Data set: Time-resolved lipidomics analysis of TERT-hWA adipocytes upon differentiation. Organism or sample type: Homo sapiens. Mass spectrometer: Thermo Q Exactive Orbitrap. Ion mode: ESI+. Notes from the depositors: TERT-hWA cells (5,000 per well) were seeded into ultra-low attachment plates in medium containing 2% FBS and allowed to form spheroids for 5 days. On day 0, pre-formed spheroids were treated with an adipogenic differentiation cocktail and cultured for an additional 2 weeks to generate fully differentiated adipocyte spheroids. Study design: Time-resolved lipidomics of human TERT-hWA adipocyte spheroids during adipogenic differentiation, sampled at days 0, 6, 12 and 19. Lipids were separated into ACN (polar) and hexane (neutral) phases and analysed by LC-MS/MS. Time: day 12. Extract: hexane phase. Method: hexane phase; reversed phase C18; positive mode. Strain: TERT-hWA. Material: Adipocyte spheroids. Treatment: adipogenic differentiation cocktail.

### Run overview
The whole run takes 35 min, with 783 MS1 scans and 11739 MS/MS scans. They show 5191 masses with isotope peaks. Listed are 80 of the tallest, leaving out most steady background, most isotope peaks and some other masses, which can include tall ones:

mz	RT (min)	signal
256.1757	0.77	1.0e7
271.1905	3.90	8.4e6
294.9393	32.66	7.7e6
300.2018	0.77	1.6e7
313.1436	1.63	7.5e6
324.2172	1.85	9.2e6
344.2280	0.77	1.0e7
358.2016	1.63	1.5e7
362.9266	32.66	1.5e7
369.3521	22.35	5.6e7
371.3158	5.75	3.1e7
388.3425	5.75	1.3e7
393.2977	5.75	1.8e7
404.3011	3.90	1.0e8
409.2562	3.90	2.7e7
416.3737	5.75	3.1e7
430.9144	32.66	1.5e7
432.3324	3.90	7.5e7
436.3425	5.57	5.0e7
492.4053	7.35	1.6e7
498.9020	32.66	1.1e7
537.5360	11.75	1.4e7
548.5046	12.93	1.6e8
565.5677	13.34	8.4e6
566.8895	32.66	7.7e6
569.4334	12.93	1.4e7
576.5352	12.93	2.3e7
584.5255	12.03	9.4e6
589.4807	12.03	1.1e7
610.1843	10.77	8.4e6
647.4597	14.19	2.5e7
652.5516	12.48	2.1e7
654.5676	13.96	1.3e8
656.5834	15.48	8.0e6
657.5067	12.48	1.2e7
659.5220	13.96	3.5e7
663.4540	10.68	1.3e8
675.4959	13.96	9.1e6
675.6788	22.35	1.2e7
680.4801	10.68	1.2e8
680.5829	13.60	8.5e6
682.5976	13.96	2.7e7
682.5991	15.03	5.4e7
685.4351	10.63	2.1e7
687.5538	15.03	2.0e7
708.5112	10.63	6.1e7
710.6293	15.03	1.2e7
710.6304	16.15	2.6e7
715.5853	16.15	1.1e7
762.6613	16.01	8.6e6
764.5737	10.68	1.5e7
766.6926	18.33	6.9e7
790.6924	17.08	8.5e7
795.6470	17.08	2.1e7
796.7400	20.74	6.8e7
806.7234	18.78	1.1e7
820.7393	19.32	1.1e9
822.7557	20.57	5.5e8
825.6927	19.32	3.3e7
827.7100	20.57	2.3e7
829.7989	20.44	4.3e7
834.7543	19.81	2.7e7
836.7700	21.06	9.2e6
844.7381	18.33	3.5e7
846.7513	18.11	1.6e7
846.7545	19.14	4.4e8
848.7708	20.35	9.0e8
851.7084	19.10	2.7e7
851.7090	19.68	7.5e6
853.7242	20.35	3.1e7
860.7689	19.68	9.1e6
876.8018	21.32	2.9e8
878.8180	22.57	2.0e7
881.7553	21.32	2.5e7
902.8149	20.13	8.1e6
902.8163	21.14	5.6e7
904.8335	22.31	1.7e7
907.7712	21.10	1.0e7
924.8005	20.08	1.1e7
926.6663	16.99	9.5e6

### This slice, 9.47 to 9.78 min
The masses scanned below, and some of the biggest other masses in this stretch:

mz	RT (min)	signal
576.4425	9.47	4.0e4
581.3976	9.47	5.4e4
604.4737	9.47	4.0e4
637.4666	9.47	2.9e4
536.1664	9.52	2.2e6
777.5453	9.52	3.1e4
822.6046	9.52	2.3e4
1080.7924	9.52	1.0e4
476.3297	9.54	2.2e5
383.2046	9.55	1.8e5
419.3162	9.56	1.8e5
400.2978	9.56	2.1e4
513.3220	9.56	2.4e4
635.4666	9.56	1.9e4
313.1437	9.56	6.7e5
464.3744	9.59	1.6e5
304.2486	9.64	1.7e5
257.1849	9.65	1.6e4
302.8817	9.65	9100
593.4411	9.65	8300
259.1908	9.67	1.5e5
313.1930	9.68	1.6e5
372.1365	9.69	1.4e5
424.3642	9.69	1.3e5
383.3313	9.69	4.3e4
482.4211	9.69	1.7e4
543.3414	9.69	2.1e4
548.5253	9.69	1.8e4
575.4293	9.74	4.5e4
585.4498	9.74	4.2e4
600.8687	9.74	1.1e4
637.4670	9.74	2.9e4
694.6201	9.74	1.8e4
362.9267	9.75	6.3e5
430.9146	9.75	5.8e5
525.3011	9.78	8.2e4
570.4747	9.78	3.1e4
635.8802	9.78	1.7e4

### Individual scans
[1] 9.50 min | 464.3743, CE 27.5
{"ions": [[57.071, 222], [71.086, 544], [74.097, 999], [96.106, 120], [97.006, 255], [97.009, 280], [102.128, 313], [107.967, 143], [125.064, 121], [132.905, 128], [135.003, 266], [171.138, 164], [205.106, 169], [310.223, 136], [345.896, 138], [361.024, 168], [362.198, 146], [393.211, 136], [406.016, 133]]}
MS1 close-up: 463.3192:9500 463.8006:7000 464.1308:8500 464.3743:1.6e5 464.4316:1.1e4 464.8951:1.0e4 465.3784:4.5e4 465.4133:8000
Assigned ions: 71.086 C5H11+, 57.071 C4H9+. Composition C28H50NO4+; not identified further. Some main peaks are unassigned, so the spectrum may be mixed.

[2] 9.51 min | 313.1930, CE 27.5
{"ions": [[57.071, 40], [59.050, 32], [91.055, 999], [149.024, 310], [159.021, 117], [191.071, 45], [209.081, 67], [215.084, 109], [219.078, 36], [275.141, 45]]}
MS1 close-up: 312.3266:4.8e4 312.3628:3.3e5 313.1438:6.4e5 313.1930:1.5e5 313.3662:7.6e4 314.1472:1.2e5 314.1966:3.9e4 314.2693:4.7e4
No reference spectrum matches. Tentative formulas, best first: C17H30O3P+, score 0.34. By mass alone: 91.055 C7H7+. Often a marker: 91.055 (benzyl or tropylium); isomers are possible. The spectrum may be mixed.

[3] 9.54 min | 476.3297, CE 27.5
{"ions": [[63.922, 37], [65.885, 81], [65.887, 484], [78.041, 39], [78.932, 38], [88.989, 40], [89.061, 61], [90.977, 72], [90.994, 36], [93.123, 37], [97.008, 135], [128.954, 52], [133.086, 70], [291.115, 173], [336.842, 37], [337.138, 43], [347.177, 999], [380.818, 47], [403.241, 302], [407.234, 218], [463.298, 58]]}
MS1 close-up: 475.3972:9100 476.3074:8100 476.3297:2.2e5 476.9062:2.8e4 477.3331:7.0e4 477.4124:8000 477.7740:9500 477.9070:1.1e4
Tentatively bis(2,4-ditert-butylphenyl) hydrogen phosphite, CC(C)(C)c1ccc(OP(O)Oc2ccc(C(C)(C)C)cc2C(C)(C)C)c(C(C)(C)C)c1 (C28H43O3P, [M+NH4]+). Class: Benzene and substituted derivatives. This scan alone may not settle the call.
Chance of each structure for C28H43O3P [M+NH4]+: bis(2,4-ditert-butylphenyl) hydrogen phosphite, CC(C)(C)c1ccc(OP(O)Oc2ccc(C(C)(C)C)cc2C(C)(C)C)c(C(C)(C)C)c1, p=0.52; other, p=0.48

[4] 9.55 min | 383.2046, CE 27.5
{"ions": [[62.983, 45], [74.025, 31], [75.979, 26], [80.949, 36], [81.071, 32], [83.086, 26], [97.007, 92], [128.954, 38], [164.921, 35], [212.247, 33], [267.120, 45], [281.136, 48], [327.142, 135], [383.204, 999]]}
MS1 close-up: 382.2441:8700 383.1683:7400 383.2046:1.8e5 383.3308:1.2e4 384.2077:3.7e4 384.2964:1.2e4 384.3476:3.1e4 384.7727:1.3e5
Assigned ions: 327.142 C14H24NaO7+, 267.120 C12H20NaO5+. [M+Na]+ of C18H32O7: Tributyl citrate, CCCCOC(=O)CC(O)(CC(=O)OCCCC)C(=O)OCCCC, or an isomer much like it.

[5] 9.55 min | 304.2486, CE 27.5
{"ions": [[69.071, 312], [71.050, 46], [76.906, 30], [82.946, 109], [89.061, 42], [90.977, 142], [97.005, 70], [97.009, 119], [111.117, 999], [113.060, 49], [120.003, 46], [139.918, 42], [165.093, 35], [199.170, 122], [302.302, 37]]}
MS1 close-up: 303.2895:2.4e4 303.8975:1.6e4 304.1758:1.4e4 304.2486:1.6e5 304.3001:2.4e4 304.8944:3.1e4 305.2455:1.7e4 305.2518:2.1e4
Likely 2,2,4-Trimethyl-1,3-pentadienol diisobutyrate, CC(C)C(=O)OCC(C)(C)C(OC(=O)C(C)C)C(C)C (C16H30O4, [M+NH4]+).
Chance of each structure for C16H30O4 [M+NH4]+: 2,2,4-Trimethyl-1,3-pentadienol diisobutyrate, CC(C)C(=O)OCC(C)(C)C(OC(=O)C(C)C)C(C)C, p=0.86; (3-butanoyloxy-2,2,4-trimethylpentyl) butanoate, CCCC(=O)OCC(C)(C)C(OC(=O)CCC)C(C)C, p=0.04; other, p=0.10

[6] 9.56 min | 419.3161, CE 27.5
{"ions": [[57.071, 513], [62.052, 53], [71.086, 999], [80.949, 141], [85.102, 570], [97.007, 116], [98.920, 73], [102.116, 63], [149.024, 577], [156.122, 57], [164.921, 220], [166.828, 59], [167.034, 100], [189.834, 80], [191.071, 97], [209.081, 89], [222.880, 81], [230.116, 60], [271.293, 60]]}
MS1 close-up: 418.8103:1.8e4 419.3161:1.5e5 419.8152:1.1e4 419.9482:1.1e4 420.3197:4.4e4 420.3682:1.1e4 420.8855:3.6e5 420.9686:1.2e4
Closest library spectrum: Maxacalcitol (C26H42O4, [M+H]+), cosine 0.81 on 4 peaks; too weak to name it. Tentative formulas, best first: C26H43O4+, score 0.85. The first would be C26H42O4 as [M+H]+. By mass alone: 85.102 C6H13+, 71.086 C5H11+, 57.071 C4H9+.

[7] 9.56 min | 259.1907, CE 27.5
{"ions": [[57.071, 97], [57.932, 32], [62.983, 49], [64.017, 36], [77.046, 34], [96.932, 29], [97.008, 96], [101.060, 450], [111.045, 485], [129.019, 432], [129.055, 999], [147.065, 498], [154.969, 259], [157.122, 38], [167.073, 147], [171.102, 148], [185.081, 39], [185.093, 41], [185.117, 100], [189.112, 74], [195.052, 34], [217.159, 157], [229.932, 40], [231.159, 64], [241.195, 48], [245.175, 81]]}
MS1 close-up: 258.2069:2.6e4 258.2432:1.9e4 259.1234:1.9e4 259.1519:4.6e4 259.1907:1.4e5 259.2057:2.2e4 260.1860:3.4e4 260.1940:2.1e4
C14H27O4+; most likely C14H26O4 as [M+H]+. No structure assigned. Class: Fatty Acyls.

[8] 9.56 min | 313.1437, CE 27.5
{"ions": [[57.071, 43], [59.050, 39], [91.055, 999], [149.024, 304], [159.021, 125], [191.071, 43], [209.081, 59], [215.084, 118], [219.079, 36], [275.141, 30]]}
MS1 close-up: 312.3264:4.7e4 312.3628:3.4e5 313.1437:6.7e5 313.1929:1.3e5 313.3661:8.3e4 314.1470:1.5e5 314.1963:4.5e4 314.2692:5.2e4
[M+H]+ of C19H20O4; probably Benzyl butyl phthalate, CCCCOC(=O)c1ccccc1C(=O)OCc1ccccc1 or a near isomer.

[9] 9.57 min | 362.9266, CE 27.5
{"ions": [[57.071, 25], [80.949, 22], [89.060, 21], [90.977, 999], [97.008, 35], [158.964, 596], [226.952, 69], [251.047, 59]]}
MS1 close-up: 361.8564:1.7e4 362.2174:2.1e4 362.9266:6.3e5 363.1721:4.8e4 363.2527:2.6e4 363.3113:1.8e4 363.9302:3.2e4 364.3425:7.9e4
Likely salt cluster ion.

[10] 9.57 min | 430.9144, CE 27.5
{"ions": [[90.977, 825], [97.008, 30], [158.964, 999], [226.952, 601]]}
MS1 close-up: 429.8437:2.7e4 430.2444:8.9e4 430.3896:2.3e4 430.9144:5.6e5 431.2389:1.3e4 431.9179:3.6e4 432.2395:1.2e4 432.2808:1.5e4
Likely salt cluster ion.

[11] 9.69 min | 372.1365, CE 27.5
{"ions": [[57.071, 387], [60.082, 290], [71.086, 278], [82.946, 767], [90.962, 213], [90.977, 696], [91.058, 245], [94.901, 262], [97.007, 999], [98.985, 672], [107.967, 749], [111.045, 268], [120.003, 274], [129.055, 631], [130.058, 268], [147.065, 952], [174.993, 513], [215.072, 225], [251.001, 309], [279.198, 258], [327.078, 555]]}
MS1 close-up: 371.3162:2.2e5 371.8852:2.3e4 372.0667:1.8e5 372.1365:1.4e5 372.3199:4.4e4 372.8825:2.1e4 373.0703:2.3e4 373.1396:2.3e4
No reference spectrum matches. No confident formula. By mass alone: 111.045 C6H7O2+, 71.086 C5H11+, 60.082 C3H10N+, 57.071 C4H9+. The spectrum may be mixed.

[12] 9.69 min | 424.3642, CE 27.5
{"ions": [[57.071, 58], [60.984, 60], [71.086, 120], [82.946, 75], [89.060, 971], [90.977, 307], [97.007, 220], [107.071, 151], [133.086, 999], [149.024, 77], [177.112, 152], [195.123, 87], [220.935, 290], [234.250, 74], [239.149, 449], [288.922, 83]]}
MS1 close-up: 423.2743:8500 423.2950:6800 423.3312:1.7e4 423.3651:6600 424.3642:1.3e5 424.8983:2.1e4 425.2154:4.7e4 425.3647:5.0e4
Tentatively Laureth-5, CCCCCCCCCCCCOCCOCCOCCOCCOCCO or a related isomer (C22H46O6, [M+NH4]+). Class: Organooxygen compounds.

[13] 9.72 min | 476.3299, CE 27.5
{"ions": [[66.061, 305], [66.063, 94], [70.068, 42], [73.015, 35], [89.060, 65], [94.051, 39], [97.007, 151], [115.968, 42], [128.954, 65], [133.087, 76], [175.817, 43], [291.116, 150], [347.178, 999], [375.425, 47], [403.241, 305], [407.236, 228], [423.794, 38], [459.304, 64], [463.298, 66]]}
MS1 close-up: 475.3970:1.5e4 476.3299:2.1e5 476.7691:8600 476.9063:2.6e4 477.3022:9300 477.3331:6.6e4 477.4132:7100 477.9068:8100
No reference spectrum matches. No confident formula. By mass alone: 133.087 C6H13O3+, 89.060 C4H9O2+.

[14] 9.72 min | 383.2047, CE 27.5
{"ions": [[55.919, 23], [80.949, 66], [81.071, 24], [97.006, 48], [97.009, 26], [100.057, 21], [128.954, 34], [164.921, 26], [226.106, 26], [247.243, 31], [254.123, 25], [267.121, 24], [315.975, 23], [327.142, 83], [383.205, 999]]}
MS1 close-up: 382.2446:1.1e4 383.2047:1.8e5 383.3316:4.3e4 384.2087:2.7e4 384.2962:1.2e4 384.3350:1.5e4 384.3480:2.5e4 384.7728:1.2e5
Fragments: 327.142 C14H24NaO7+, 267.121 C12H20NaO5+, 81.071 C6H9+. Tentatively Tributyl citrate, CCCCOC(=O)CC(O)(CC(=O)OCCCC)C(=O)OCCCC or a related isomer (C18H32O7, [M+Na]+).

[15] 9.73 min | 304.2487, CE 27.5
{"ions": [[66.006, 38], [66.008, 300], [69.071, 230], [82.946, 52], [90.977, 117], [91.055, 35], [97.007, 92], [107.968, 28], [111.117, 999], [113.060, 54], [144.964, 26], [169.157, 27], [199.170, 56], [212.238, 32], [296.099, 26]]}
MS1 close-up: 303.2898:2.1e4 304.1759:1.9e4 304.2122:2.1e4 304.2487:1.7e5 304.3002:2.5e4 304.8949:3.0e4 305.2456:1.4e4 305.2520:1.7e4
Fragments: 111.117 C8H15+, 69.071 C5H9+. Likely 2,2,4-Trimethyl-1,3-pentadienol diisobutyrate, CC(C)C(=O)OCC(C)(C)C(OC(=O)C(C)C)C(C)C (C16H30O4, [M+NH4]+).
Chance of each structure for C16H30O4 [M+NH4]+: 2,2,4-Trimethyl-1,3-pentadienol diisobutyrate, CC(C)C(=O)OCC(C)(C)C(OC(=O)C(C)C)C(C)C, p=0.85; (3-butanoyloxy-2,2,4-trimethylpentyl) butanoate, CCCC(=O)OCC(C)(C)C(OC(=O)CCC)C(C)C, p=0.04; other, p=0.11

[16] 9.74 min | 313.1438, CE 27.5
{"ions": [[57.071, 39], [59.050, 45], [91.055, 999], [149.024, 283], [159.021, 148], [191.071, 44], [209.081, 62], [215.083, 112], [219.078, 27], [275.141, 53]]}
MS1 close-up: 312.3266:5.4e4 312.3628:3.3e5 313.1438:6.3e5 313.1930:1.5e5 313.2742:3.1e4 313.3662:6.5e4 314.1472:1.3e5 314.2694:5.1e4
Fragments: 209.081 C11H13O4+, 191.071 C11H11O3+, 149.024 C8H5O3+, 91.055 C7H7+, 59.050 C3H7O+. [M+H]+ of C19H20O4; probably Benzyl butyl phthalate, CCCCOC(=O)c1ccccc1C(=O)OCc1ccccc1 or a near isomer.

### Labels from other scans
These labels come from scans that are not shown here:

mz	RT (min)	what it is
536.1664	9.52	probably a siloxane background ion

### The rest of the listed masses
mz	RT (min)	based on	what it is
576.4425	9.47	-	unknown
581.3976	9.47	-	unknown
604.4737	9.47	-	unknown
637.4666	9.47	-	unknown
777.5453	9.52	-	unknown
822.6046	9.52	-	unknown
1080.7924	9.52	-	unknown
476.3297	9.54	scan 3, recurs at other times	tentatively bis(2,4-ditert-butylphenyl) hydrogen phosphite, C28H43O3P [M+NH4]+, usually a lab contaminant (perhaps background, or a peak's tail)
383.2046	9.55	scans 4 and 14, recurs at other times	likely Tributyl citrate or an isomer, C18H32O7 [M+Na]+, usually a lab contaminant (perhaps background, or a peak's tail)
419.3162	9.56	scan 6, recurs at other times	unknown (perhaps background, or a peak's tail)
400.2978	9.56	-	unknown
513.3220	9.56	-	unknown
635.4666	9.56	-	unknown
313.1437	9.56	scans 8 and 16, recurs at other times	likely Benzyl butyl phthalate or an isomer, C19H20O4 [M+H]+, usually a lab contaminant (perhaps background, or a peak's tail)
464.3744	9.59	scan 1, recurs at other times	probably C28H50NO4+ (the spectrum may be mixed) (perhaps background, or a peak's tail)
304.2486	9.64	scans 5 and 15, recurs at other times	likely 2,2,4-Trimethyl-1,3-pentadienol diisobutyrate, C16H30O4 [M+NH4]+, usually a lab contaminant (perhaps background, or a peak's tail)
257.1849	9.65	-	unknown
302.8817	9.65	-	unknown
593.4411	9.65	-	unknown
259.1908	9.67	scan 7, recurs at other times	probably C14H26O4 [M+H]+ (perhaps background, or a peak's tail)
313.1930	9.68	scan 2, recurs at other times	unknown (perhaps background, or a peak's tail)
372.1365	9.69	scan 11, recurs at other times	unknown (perhaps background, or a peak's tail)
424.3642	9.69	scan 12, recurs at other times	tentatively Laureth-5 or an isomer, C22H46O6 [M+NH4]+, usually a lab contaminant (perhaps background, or a peak's tail)
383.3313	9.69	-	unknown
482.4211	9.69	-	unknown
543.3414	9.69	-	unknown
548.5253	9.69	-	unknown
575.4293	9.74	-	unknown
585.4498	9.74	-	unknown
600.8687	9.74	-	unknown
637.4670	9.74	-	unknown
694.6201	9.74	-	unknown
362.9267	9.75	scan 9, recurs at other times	probably a salt cluster ion (perhaps background, or a peak's tail)
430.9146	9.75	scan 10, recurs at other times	probably a salt cluster ion (perhaps background, or a peak's tail)
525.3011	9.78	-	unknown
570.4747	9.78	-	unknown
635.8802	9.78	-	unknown